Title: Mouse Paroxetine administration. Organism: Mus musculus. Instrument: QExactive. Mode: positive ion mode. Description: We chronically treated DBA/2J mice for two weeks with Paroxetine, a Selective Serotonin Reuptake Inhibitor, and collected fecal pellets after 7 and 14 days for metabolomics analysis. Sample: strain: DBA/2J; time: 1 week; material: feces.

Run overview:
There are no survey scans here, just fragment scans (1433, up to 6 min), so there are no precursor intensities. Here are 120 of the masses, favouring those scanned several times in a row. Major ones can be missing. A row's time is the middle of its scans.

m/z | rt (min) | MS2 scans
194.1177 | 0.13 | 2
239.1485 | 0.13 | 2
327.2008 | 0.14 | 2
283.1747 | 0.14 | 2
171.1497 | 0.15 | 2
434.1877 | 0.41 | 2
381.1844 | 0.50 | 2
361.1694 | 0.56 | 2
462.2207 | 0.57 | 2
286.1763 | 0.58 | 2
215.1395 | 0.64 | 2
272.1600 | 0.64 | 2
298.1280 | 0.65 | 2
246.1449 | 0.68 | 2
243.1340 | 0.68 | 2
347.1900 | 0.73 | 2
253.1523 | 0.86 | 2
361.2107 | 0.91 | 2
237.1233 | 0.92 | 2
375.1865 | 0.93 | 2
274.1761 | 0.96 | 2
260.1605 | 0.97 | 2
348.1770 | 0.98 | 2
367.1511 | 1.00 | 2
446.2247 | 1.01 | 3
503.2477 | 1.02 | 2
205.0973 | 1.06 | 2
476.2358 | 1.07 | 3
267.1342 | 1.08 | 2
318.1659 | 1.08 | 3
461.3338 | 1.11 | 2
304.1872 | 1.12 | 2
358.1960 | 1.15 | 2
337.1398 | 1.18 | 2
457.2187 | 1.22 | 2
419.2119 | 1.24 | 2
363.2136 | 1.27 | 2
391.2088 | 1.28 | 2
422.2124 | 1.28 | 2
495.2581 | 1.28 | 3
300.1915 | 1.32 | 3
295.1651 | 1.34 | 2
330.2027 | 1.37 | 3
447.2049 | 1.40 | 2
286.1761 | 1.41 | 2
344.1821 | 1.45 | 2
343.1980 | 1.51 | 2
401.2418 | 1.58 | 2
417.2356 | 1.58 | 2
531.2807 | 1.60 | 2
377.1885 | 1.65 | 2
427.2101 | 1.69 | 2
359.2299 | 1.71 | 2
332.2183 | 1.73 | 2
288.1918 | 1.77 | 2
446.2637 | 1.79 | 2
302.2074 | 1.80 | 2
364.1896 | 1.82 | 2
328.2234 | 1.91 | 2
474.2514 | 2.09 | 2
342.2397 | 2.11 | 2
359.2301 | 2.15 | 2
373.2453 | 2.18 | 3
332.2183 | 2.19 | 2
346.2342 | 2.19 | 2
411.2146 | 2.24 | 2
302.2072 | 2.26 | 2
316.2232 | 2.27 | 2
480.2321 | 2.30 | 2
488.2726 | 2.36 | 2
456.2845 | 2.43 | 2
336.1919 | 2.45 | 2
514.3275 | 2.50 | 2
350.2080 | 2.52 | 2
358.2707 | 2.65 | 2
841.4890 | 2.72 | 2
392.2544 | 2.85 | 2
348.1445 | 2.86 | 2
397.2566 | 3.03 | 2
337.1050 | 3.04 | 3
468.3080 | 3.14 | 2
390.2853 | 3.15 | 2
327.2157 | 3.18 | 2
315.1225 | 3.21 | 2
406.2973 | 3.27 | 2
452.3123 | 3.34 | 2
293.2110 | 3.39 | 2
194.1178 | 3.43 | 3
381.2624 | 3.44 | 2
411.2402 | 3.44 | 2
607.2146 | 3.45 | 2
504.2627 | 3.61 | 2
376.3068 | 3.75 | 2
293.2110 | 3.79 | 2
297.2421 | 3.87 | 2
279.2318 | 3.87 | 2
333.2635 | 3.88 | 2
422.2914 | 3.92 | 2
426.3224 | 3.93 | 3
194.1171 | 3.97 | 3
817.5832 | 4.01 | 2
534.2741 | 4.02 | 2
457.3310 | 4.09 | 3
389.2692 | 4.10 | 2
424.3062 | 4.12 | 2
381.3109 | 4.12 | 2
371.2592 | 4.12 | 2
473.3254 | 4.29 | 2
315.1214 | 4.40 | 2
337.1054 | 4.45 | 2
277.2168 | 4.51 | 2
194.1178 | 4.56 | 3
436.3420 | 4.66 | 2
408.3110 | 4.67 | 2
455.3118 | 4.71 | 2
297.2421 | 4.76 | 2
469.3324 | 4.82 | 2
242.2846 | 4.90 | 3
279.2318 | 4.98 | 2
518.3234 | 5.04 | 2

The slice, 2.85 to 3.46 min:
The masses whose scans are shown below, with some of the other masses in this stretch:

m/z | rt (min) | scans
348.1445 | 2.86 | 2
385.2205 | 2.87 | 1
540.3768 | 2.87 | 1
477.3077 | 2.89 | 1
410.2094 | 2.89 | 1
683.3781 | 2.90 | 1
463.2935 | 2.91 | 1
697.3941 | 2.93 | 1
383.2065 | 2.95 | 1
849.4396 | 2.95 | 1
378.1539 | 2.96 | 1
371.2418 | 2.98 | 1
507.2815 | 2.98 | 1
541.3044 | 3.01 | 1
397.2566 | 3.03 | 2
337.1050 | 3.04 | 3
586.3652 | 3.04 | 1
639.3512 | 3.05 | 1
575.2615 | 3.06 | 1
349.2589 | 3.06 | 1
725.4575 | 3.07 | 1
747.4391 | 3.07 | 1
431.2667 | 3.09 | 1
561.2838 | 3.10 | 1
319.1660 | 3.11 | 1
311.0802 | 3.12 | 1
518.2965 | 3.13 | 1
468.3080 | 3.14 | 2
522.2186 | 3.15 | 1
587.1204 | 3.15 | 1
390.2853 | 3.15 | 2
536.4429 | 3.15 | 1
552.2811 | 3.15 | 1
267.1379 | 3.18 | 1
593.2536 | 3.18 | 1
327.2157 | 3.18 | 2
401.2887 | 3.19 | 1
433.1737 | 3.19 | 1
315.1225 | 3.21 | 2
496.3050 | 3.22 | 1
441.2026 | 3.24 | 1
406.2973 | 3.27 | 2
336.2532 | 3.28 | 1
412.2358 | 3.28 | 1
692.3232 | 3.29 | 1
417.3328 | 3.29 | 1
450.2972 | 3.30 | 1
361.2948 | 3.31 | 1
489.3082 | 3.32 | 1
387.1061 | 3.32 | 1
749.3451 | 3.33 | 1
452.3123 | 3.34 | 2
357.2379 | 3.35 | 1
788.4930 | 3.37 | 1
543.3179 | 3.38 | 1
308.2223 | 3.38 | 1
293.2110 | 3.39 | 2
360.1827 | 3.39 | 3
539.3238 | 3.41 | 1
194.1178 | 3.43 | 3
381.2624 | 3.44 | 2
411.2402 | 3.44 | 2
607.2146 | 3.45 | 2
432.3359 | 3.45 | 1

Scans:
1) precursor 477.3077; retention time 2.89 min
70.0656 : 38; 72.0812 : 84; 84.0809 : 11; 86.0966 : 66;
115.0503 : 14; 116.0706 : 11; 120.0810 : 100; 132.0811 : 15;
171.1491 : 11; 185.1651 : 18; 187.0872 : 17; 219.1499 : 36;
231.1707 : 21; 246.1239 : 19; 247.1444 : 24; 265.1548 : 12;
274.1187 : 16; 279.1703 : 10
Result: Ion C25H41N4O5+, likely [M+H]+ of C25H40N4O5; structure open. Class: Polypeptides.
Peak formulas, by exact mass: m/z 70.0656 C4H8N+; m/z 72.0812 C4H10N+; m/z 84.0809 C5H10N+; m/z 86.0966 C5H12N+; m/z 115.0503 C4H7N2O2+; m/z 116.0706 C5H10NO2+; m/z 132.0811 C9H10N+; m/z 171.1491 C9H19N2O+; m/z 185.1651 C10H21N2O+; m/z 187.0872 C11H11N2O+; m/z 219.1499 C13H19N2O+; m/z 231.1707 C11H23N2O3+; m/z 246.1239 C13H16N3O2+; m/z 247.1444 C14H19N2O2+; m/z 265.1548 C14H21N2O3+; m/z 274.1187 C14H16N3O3+; m/z 279.1703 C15H23N2O3+

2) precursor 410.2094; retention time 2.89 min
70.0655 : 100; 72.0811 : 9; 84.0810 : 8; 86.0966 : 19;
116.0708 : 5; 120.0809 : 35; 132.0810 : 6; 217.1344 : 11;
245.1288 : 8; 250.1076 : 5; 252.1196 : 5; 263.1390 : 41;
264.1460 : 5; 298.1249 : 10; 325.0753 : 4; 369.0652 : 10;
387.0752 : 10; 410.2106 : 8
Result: Tentative composition C20H32N3O4S+. A better scan would help confirm this.
Peak formulas, by exact mass: m/z 70.0655 C4H8N+; m/z 72.0811 C4H10N+; m/z 84.0810 C5H10N+; m/z 86.0966 C5H12N+; m/z 116.0708 C5H10NO2+; m/z 132.0810 C9H10N+; m/z 217.1344 C13H17N2O+; m/z 245.1288 C14H17N2O2+; m/z 250.1076 C13H16NO4+; m/z 263.1390 C14H19N2O3+; m/z 298.1249 C18H20NOS+; m/z 410.2106 C20H32N3O4S+ precursor

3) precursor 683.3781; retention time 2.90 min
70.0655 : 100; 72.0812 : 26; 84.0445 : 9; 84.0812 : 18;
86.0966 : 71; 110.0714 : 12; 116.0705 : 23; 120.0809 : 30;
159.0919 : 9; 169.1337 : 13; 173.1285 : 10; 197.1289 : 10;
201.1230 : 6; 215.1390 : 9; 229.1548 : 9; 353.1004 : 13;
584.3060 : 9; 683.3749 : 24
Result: Fragments with one fitting formula: 159.0919 C10H11N2+, 116.0705 C5H10NO2+, 110.0714 C5H8N3+, 86.0966 C5H12N+, 84.0812 C5H10N+, 84.0445 C4H6NO+, 72.0812 C4H10N+, 70.0655 C4H8N+. Commonly read as 86.0966 (leucine or isoleucine immonium), 84.0812 (lysine or pipecolate immonium), 70.0655 (proline immonium), though other structures fit.

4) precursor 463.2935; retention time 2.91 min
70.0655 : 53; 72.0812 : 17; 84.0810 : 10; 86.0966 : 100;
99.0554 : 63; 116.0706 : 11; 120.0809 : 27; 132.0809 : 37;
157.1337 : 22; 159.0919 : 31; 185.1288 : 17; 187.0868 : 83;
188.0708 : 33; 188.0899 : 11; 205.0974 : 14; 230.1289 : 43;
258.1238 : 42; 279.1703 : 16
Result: Ion C24H39N4O5+, likely [M+H]+ of C24H38N4O5; structure open. Class: Polypeptides. A better scan would help confirm this.
Peak formulas, by exact mass: m/z 70.0655 C4H8N+; m/z 72.0812 C4H10N+; m/z 84.0810 C5H10N+; m/z 86.0966 C5H12N+; m/z 99.0554 C4H7N2O+; m/z 116.0706 C5H10NO2+; m/z 132.0809 C9H10N+; m/z 157.1337 C8H17N2O+; m/z 159.0919 C10H11N2+; m/z 185.1288 C9H17N2O2+; m/z 187.0868 C11H11N2O+; m/z 188.0708 C11H10NO2+; m/z 205.0974 C11H13N2O2+; m/z 230.1289 C13H16N3O+; m/z 258.1238 C14H16N3O2+; m/z 279.1703 C15H23N2O3+

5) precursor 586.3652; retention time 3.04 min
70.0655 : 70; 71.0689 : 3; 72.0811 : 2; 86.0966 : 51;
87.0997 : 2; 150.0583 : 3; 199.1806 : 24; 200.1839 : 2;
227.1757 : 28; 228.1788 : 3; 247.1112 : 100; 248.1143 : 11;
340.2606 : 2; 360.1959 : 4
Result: Ion C28H52N5O6S+, likely [M+H]+ of C28H51N5O6S; structure open.
Peak formulas, by exact mass: m/z 70.0655 C4H8N+; m/z 86.0966 C5H12N+; m/z 199.1806 C11H23N2O+; m/z 227.1757 C12H23N2O2+

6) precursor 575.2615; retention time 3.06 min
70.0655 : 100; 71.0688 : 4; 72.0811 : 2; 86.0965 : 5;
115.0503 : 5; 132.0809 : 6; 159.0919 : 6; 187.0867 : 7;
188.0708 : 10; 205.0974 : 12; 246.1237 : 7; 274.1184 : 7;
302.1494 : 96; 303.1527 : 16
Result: The ion is C30H35N6O6+. Class: Polypeptides.
Peak formulas, by exact mass: m/z 70.0655 C4H8N+; m/z 86.0965 C5H12N+; m/z 115.0503 C4H7N2O2+; m/z 132.0809 C9H10N+; m/z 159.0919 C10H11N2+; m/z 187.0867 C11H11N2O+; m/z 188.0708 C11H10NO2+; m/z 205.0974 C11H13N2O2+; m/z 246.1237 C13H16N3O2+; m/z 274.1184 C14H16N3O3+; m/z 302.1494 C16H20N3O3+

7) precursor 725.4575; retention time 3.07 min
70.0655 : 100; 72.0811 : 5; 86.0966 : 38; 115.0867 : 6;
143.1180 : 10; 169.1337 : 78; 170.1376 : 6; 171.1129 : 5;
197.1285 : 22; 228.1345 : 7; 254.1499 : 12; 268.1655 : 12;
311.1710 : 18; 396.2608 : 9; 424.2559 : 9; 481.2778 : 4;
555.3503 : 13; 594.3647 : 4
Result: Ion C34H61N8O9+, likely [M+H]+ of C34H60N8O9; structure open.
Peak formulas, by exact mass: m/z 70.0655 C4H8N+; m/z 72.0811 C4H10N+; m/z 86.0966 C5H12N+; m/z 115.0867 C5H11N2O+; m/z 143.1180 C7H15N2O+; m/z 169.1337 C9H17N2O+; m/z 171.1129 C8H15N2O2+; m/z 197.1285 C10H17N2O2+; m/z 228.1345 C10H18N3O3+; m/z 254.1499 C12H20N3O3+; m/z 268.1655 C13H22N3O3+; m/z 555.3503 C26H47N6O7+

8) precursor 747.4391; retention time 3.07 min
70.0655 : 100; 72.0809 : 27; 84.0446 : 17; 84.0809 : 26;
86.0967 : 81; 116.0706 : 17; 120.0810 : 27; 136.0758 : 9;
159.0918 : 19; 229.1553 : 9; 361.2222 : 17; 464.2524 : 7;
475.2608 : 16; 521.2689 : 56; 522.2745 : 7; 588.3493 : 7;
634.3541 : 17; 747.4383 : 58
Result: Appears at about the same time as scan 7, and the two masses fit one molecule, C34H60N8O9, as [M+H]+ there and [M+Na]+ here. That would make the ion C34H60N8NaO9+.
Peak formulas, by exact mass: m/z 70.0655 C4H8N+; m/z 72.0809 C4H10N+; m/z 84.0446 C4H6NO+; m/z 84.0809 C5H10N+; m/z 86.0967 C5H12N+; m/z 116.0706 C5H10NO2+; m/z 136.0758 C8H10NO+; m/z 159.0918 C10H11N2+; m/z 229.1553 C11H21N2O3+; m/z 747.4383 C34H60N8NaO9+ precursor

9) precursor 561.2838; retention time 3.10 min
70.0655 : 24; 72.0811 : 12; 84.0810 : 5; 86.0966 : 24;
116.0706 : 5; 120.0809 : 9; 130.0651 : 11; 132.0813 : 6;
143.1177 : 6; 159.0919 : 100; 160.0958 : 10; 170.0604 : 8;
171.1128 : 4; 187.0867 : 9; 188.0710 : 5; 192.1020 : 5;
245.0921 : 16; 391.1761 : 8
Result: Ion C30H37N6O5+, likely [M+H]+ of C30H36N6O5; structure open. Class: Polypeptides.
Peak formulas, by exact mass: m/z 70.0655 C4H8N+; m/z 72.0811 C4H10N+; m/z 84.0810 C5H10N+; m/z 86.0966 C5H12N+; m/z 116.0706 C5H10NO2+; m/z 130.0651 C9H8N+; m/z 132.0813 C9H10N+; m/z 143.1177 C7H15N2O+; m/z 159.0919 C10H11N2+; m/z 170.0604 C11H8NO+; m/z 171.1128 C8H15N2O2+; m/z 187.0867 C11H11N2O+; m/z 188.0710 C11H10NO2+; m/z 192.1020 C11H14NO2+; m/z 245.0921 C13H13N2O3+; m/z 391.1761 C22H23N4O3+

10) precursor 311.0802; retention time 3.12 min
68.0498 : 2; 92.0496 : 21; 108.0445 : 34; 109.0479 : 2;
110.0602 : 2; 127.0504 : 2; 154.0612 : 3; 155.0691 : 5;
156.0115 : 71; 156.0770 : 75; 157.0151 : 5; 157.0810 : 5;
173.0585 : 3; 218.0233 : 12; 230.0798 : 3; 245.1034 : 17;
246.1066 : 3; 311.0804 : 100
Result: Putatively Sulfadimethoxine (C12H14N4O4S, [M+H]+): COc1cc(NS(=O)(=O)c2ccc(N)cc2)nc(OC)n1 Alternative with the same formula: Sulfadoxine (COc1ncnc(NS(=O)(=O)c2ccc(N)cc2)c1OC). Class: Benzenoids / Benzene and substituted derivatives.
Peak formulas, by exact mass: m/z 92.0496 C6H6N+; m/z 108.0445 C6H6NO+; m/z 110.0602 C6H8NO+; m/z 127.0504 C5H7N2O2+; m/z 154.0612 C6H8N3O2+; m/z 156.0115 C6H6NO2S+; m/z 156.0770 C6H10N3O2+; m/z 218.0233 C6H8N3O4S+ (loss of C6H7N); m/z 245.1034 C12H13N4O2+ (loss of H2O2S); m/z 311.0804 C12H15N4O4S+ precursor

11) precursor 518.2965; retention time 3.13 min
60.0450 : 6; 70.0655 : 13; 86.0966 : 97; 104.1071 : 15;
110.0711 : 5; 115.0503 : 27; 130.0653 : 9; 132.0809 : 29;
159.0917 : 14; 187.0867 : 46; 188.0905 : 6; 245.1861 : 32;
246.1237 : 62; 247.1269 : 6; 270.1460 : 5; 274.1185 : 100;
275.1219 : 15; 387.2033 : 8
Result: Ion C26H40N5O6+, likely [M+H]+ of C26H39N5O6; structure open. Class: Polypeptides.
Peak formulas, by exact mass: m/z 60.0450 C2H6NO+; m/z 70.0655 C4H8N+; m/z 86.0966 C5H12N+; m/z 104.1071 C5H14NO+; m/z 110.0711 C5H8N3+; m/z 115.0503 C4H7N2O2+; m/z 130.0653 C9H8N+; m/z 132.0809 C9H10N+; m/z 159.0917 C10H11N2+; m/z 187.0867 C11H11N2O+; m/z 245.1861 C12H25N2O3+; m/z 246.1237 C13H16N3O2+; m/z 270.1460 C12H20N3O4+; m/z 274.1185 C14H16N3O3+; m/z 387.2033 C20H27N4O4+

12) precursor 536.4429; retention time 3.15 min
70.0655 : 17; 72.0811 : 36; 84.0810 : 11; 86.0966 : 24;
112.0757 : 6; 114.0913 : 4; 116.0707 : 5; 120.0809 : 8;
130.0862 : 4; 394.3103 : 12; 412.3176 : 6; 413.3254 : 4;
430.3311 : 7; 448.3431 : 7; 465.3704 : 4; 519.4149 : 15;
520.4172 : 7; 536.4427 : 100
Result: Ion C31H58N3O4+, likely [M+H]+ of C31H57N3O4; structure open. Class: Steroids and steroid derivatives.
Candidates for C31H57N3O4 [M+H]+, with the chance of each: CC(CCC(=O)NCCCNCCCCN)C1CCC2C3C(O)C(O)C4CC(O)CCC4(C)C3CCC12C (in silico) 0.10; CC(CCC(=O)NCCCNCCCCN)C1C(O)CC2C3C(O)CC4CC(O)CCC4(C)C3CCC21C (in silico) 0.03; none of these 0.87
Peak formulas, by exact mass: m/z 70.0655 C4H8N+; m/z 72.0811 C4H10N+; m/z 84.0810 C5H10N+; m/z 86.0966 C5H12N+; m/z 112.0757 C6H10NO+; m/z 114.0913 C6H12NO+; m/z 116.0707 C5H10NO2+; m/z 130.0862 C6H12NO2+; m/z 394.3103 C24H42O4+•; m/z 412.3176 C22H42N3O4+; m/z 448.3431 C27H46NO4+ (loss of C4H12N2); m/z 465.3704 C27H49N2O4+ (loss of C4H9N); m/z 519.4149 C31H55N2O4+ (loss of NH3); m/z 536.4427 C31H58N3O4+ precursor

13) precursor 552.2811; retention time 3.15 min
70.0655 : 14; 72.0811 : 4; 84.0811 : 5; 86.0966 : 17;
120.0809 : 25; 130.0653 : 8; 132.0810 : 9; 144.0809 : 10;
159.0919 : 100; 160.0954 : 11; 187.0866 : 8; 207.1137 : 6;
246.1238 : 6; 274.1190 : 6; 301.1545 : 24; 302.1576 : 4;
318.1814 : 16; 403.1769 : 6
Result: Ion C29H38N5O6+, likely [M+H]+ of C29H37N5O6; structure open. Class: Polypeptides.
Peak formulas, by exact mass: m/z 70.0655 C4H8N+; m/z 84.0811 C5H10N+; m/z 86.0966 C5H12N+; m/z 130.0653 C9H8N+; m/z 132.0810 C9H10N+; m/z 144.0809 C10H10N+; m/z 159.0919 C10H11N2+; m/z 187.0866 C11H11N2O+; m/z 207.1137 C11H15N2O2+; m/z 246.1238 C13H16N3O2+; m/z 274.1190 C14H16N3O3+; m/z 301.1545 C17H21N2O3+; m/z 318.1814 C17H24N3O3+; m/z 403.1769 C23H23N4O3+

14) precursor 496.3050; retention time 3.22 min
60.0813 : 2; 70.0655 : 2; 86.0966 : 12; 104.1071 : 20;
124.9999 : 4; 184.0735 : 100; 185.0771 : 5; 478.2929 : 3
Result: Lipid PC 15:0 (C23H46NO8P, [M+H]+); chains and positions are not fixed.
Peak formulas, by exact mass: m/z 86.0966 C5H12N+; m/z 104.1071 C5H14NO+; m/z 124.9999 C2H6O4P+; m/z 184.0735 C5H15NO4P+

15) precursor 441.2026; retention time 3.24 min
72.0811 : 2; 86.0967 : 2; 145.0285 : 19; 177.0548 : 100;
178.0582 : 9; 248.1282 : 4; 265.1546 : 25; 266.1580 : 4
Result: [M+H]+, C24H28N2O6, COc1cc(C=CC(=O)NCCCCNC(=O)C=Cc2ccc(O)c(OC)c2)ccc1O, Diferuloyl putrescine [level 2].
Peak formulas, by exact mass: m/z 145.0285 C9H5O2+; m/z 177.0548 C10H9O3+ feruloyl acylium; m/z 248.1282 C14H18NO3+ (piece *CCCCNC(=O)C=Cc1ccc(O)c(OC)c1); m/z 265.1546 C14H21N2O3+ (piece *NCCCCNC(=O)C=Cc1ccc(O)c(OC)c1)

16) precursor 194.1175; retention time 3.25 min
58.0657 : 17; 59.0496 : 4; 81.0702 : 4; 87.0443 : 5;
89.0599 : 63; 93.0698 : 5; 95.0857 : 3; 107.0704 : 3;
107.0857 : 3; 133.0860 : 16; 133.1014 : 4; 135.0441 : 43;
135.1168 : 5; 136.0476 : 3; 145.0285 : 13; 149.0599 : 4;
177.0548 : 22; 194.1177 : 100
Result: The ion is C11H16NO2+.
Candidates for C11H16NO2 [M]+, with the chance of each: (4-carboxyphenyl)methyl-trimethylazanium, C[N+](C)(C)Cc1ccc(C(=O)O)cc1 0.15; none of these 0.85
Peak formulas, by exact mass: m/z 58.0657 C3H8N+; m/z 59.0496 C3H7O+; m/z 81.0702 C6H9+; m/z 87.0443 C4H7O2+; m/z 93.0698 C7H9+; m/z 95.0857 C7H11+ (loss of C4H5NO2); m/z 107.0857 C8H11+ (loss of C3H5NO2); m/z 133.1014 C10H13+ (loss of CH3NO2); m/z 135.0441 C8H7O2+ (loss of C3H9N); m/z 135.1168 C10H15+ (loss of CHNO2); m/z 149.0599 C9H9O2+ (loss of C2H7N); m/z 194.1177 C11H16NO2+ precursor

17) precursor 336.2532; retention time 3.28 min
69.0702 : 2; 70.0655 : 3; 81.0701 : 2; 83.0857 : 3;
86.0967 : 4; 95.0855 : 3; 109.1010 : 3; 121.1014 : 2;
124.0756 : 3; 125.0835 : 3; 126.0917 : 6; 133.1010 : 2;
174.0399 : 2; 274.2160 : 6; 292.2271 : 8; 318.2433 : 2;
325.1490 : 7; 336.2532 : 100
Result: The ion is C20H34NO3+.
Peak formulas, by exact mass: m/z 69.0702 C5H9+; m/z 70.0655 C4H8N+; m/z 81.0701 C6H9+; m/z 83.0857 C6H11+; m/z 86.0967 C5H12N+; m/z 95.0855 C7H11+; m/z 109.1010 C8H13+; m/z 121.1014 C9H13+; m/z 124.0756 C7H10NO+; m/z 126.0917 C7H12NO+; m/z 133.1010 C10H13+; m/z 274.2160 C18H28NO+ (loss of C2H6O2); m/z 292.2271 C18H30NO2+ (loss of C2H4O); m/z 318.2433 C20H32NO2+ (loss of H2O); m/z 336.2532 C20H34NO3+ precursor

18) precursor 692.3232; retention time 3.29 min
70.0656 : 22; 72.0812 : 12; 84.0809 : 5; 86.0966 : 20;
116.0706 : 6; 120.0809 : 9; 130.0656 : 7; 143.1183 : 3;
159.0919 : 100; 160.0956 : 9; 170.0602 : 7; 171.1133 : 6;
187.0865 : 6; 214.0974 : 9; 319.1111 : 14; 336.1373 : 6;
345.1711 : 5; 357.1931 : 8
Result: The ion is C35H46N7O6S+.
Peak formulas, by exact mass: m/z 70.0656 C4H8N+; m/z 72.0812 C4H10N+; m/z 84.0809 C5H10N+; m/z 86.0966 C5H12N+; m/z 116.0706 C5H10NO2+; m/z 130.0656 C9H8N+; m/z 159.0919 C10H11N2+; m/z 171.1133 C8H15N2O2+; m/z 187.0865 C11H11N2O+

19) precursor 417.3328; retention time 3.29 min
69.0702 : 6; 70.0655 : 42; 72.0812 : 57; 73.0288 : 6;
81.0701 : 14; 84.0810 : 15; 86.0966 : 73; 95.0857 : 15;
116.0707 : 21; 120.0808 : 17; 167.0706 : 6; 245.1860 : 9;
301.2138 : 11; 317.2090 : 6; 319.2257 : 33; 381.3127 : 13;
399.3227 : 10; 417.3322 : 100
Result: The ion is C22H45N2O5+.
Peak formulas, by exact mass: m/z 69.0702 C5H9+; m/z 70.0655 C4H8N+; m/z 72.0812 C4H10N+; m/z 73.0288 C3H5O2+; m/z 81.0701 C6H9+; m/z 84.0810 C5H10N+; m/z 86.0966 C5H12N+; m/z 95.0857 C7H11+; m/z 116.0707 C5H10NO2+; m/z 167.0706 C9H11O3+; m/z 245.1860 C12H25N2O3+; m/z 301.2138 C15H29N2O4+; m/z 317.2090 C15H29N2O5+; m/z 381.3127 C22H41N2O3+ (loss of 2 H2O); m/z 399.3227 C22H43N2O4+ (loss of H2O); m/z 417.3322 C22H45N2O5+ precursor

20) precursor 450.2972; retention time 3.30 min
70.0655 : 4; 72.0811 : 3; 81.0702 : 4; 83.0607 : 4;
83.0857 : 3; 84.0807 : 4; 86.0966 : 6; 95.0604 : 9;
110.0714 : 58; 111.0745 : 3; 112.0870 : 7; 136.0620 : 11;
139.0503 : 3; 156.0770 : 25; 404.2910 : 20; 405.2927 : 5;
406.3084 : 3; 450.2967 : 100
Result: Ion C24H40N3O5+, likely [M+H]+ of C24H39N3O5; structure open. Class: Carboxylic acids and derivatives.
Peak formulas, by exact mass: m/z 70.0655 C4H8N+; m/z 72.0811 C4H10N+; m/z 81.0702 C6H9+; m/z 83.0607 C4H7N2+; m/z 83.0857 C6H11+; m/z 84.0807 C5H10N+; m/z 86.0966 C5H12N+; m/z 95.0604 C5H7N2+; m/z 110.0714 C5H8N3+; m/z 112.0870 C5H10N3+; m/z 139.0503 C6H7N2O2+; m/z 156.0770 C6H10N3O2+; m/z 404.2910 C23H38N3O3+ (loss of CH2O2); m/z 406.3084 C23H40N3O3+ (loss of CO2); m/z 450.2967 C24H40N3O5+ precursor

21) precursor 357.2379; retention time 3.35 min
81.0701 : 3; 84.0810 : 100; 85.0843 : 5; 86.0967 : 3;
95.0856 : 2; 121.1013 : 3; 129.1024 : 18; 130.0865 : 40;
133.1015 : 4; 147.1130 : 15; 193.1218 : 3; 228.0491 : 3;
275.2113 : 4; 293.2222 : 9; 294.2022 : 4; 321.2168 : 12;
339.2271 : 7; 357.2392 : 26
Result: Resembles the [M+H]+ spectrum of FA 12:2 amide of lysine (m/z 325.2486); the precursor differs by +O2. Formula C18H32N2O5, [M+H]+. Probably two more oxygens; the site is not known. Treat the relationship as a lead only.
Peak formulas, by exact mass: m/z 81.0701 C6H9+; m/z 84.0810 C5H10N+; m/z 86.0967 C5H12N+; m/z 95.0856 C7H11+; m/z 121.1013 C9H13+; m/z 129.1024 C6H13N2O+; m/z 130.0865 C6H12NO2+; m/z 133.1015 C10H13+; m/z 147.1130 C6H15N2O2+; m/z 193.1218 C12H17O2+; m/z 321.2168 C18H29N2O3+ (loss of 2 H2O); m/z 339.2271 C18H31N2O4+ (loss of H2O); m/z 357.2392 C18H33N2O5+ precursor

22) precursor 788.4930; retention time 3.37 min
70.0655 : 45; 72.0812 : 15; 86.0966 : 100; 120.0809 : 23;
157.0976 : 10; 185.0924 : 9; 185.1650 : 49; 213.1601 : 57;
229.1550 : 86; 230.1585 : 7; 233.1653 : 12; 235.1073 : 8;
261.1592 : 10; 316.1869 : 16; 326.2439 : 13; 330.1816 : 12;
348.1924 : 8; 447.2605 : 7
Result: Ion C40H66N7O9+, likely [M+H]+ of C40H65N7O9; structure open. Class: Polypeptides.
Peak formulas, by exact mass: m/z 70.0655 C4H8N+; m/z 72.0812 C4H10N+; m/z 86.0966 C5H12N+; m/z 157.0976 C7H13N2O2+; m/z 185.0924 C8H13N2O3+; m/z 185.1650 C10H21N2O+; m/z 213.1601 C11H21N2O2+; m/z 229.1550 C11H21N2O3+; m/z 233.1653 C14H21N2O+; m/z 235.1073 C12H15N2O3+; m/z 261.1592 C15H21N2O2+; m/z 326.2439 C17H32N3O3+; m/z 330.1816 C18H24N3O3+

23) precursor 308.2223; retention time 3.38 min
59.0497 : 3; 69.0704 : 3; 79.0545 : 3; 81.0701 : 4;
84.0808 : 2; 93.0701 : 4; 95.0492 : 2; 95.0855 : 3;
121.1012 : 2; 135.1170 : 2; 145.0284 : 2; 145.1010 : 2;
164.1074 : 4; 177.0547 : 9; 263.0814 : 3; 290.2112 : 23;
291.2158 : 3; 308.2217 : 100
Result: The ion is C18H30NO3+.
Peak formulas, by exact mass: m/z 59.0497 C3H7O+; m/z 69.0704 C5H9+; m/z 79.0545 C6H7+; m/z 81.0701 C6H9+; m/z 84.0808 C5H10N+; m/z 93.0701 C7H9+; m/z 95.0492 C6H7O+; m/z 95.0855 C7H11+; m/z 121.1012 C9H13+; m/z 135.1170 C10H15+; m/z 145.0284 C9H5O2+; m/z 145.1010 C11H13+; m/z 164.1074 C10H14NO+; m/z 290.2112 C18H28NO2+ (loss of H2O); m/z 308.2217 C18H30NO3+ precursor

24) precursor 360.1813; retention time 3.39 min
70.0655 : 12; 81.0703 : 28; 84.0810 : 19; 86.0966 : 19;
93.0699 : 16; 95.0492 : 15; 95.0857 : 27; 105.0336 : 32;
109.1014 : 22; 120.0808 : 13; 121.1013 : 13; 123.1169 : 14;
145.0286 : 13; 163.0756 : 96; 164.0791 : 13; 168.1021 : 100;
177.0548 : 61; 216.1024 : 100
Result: The ion is C20H26NO5+.
Peak formulas, by exact mass: m/z 70.0655 C4H8N+; m/z 81.0703 C6H9+; m/z 84.0810 C5H10N+; m/z 86.0966 C5H12N+; m/z 93.0699 C7H9+; m/z 95.0492 C6H7O+; m/z 95.0857 C7H11+; m/z 105.0336 C7H5O+; m/z 109.1014 C8H13+; m/z 121.1013 C9H13+; m/z 123.1169 C9H15+; m/z 145.0286 C9H5O2+; m/z 163.0756 C10H11O2+; m/z 168.1021 C9H14NO2+; m/z 177.0548 C10H9O3+; m/z 216.1024 C13H14NO2+

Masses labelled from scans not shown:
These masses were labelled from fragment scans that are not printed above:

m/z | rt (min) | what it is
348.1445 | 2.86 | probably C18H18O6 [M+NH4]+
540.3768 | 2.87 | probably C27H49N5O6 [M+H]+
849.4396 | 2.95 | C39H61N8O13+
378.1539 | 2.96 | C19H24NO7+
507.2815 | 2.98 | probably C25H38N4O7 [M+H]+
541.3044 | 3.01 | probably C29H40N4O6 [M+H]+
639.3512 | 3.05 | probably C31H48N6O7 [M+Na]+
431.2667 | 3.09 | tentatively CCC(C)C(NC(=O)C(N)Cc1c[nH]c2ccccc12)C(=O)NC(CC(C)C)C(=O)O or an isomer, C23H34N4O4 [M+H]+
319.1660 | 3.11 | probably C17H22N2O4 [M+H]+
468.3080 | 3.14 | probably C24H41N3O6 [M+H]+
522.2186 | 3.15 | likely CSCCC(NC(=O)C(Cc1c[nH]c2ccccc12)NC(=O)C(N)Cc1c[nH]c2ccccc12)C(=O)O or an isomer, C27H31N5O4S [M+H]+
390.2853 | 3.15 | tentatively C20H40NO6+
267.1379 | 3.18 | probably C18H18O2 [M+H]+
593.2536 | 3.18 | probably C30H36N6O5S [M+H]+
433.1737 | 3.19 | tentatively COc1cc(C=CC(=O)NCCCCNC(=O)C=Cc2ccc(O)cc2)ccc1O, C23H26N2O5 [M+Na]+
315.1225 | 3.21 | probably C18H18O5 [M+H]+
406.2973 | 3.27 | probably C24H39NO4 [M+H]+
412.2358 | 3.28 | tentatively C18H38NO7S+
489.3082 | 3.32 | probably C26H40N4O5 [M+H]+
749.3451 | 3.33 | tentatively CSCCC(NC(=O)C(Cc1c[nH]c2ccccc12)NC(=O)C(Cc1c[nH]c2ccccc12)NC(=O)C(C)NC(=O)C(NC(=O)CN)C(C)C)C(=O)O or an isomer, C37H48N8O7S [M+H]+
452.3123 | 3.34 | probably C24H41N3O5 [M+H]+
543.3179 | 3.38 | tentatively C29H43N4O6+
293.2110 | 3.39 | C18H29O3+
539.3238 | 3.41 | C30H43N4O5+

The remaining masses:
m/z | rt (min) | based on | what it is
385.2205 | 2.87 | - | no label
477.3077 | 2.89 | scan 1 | probably C25H40N4O5 [M+H]+
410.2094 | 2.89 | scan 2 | tentatively C20H32N3O4S+
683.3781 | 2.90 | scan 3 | no label
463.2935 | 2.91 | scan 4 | probably C24H38N4O5 [M+H]+
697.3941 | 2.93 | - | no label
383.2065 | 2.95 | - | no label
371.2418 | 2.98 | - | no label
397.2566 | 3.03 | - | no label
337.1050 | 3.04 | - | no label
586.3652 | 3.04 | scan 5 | probably C28H51N5O6S [M+H]+
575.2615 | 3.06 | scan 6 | C30H35N6O6+
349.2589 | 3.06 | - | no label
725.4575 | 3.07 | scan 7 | probably C34H60N8O9 [M+H]+
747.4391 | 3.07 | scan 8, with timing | probably [M+Na]+ of the molecule that gives 725.4575 (C34H60N8O9)
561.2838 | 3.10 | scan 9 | probably C30H36N6O5 [M+H]+
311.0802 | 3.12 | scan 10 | putatively Sulfadimethoxine or an isomer, C12H14N4O4S [M+H]+, often an added standard
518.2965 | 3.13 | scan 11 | probably C26H39N5O6 [M+H]+
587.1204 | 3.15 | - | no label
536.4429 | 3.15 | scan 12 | probably C31H57N3O4 [M+H]+
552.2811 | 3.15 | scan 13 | probably C29H37N5O6 [M+H]+
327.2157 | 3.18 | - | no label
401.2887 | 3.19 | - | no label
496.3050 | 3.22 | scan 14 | PC 15:0, C23H46NO8P [M+H]+
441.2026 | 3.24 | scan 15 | putatively Diferuloyl putrescine, C24H28N2O6 [M+H]+
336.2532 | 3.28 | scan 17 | C20H34NO3+
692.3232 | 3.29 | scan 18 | C35H46N7O6S+
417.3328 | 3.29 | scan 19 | C22H45N2O5+
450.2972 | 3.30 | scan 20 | probably C24H39N3O5 [M+H]+
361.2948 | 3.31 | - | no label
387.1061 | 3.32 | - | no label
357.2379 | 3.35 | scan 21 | probably C18H32N2O5 [M+H]+
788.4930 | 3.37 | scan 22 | probably C40H65N7O9 [M+H]+
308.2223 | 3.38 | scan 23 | C18H30NO3+
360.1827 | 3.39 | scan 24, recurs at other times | C20H26NO5+ (perhaps background, or a peak's tail)
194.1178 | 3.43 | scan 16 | C11H16NO2+
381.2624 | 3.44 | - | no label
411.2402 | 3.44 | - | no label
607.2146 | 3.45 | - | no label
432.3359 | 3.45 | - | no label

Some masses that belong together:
- At 3.07 min, 2 masses probably come from one molecule, C34H60N8O9: 725.4575 [M+H]+ and 747.4391 [M+Na]+.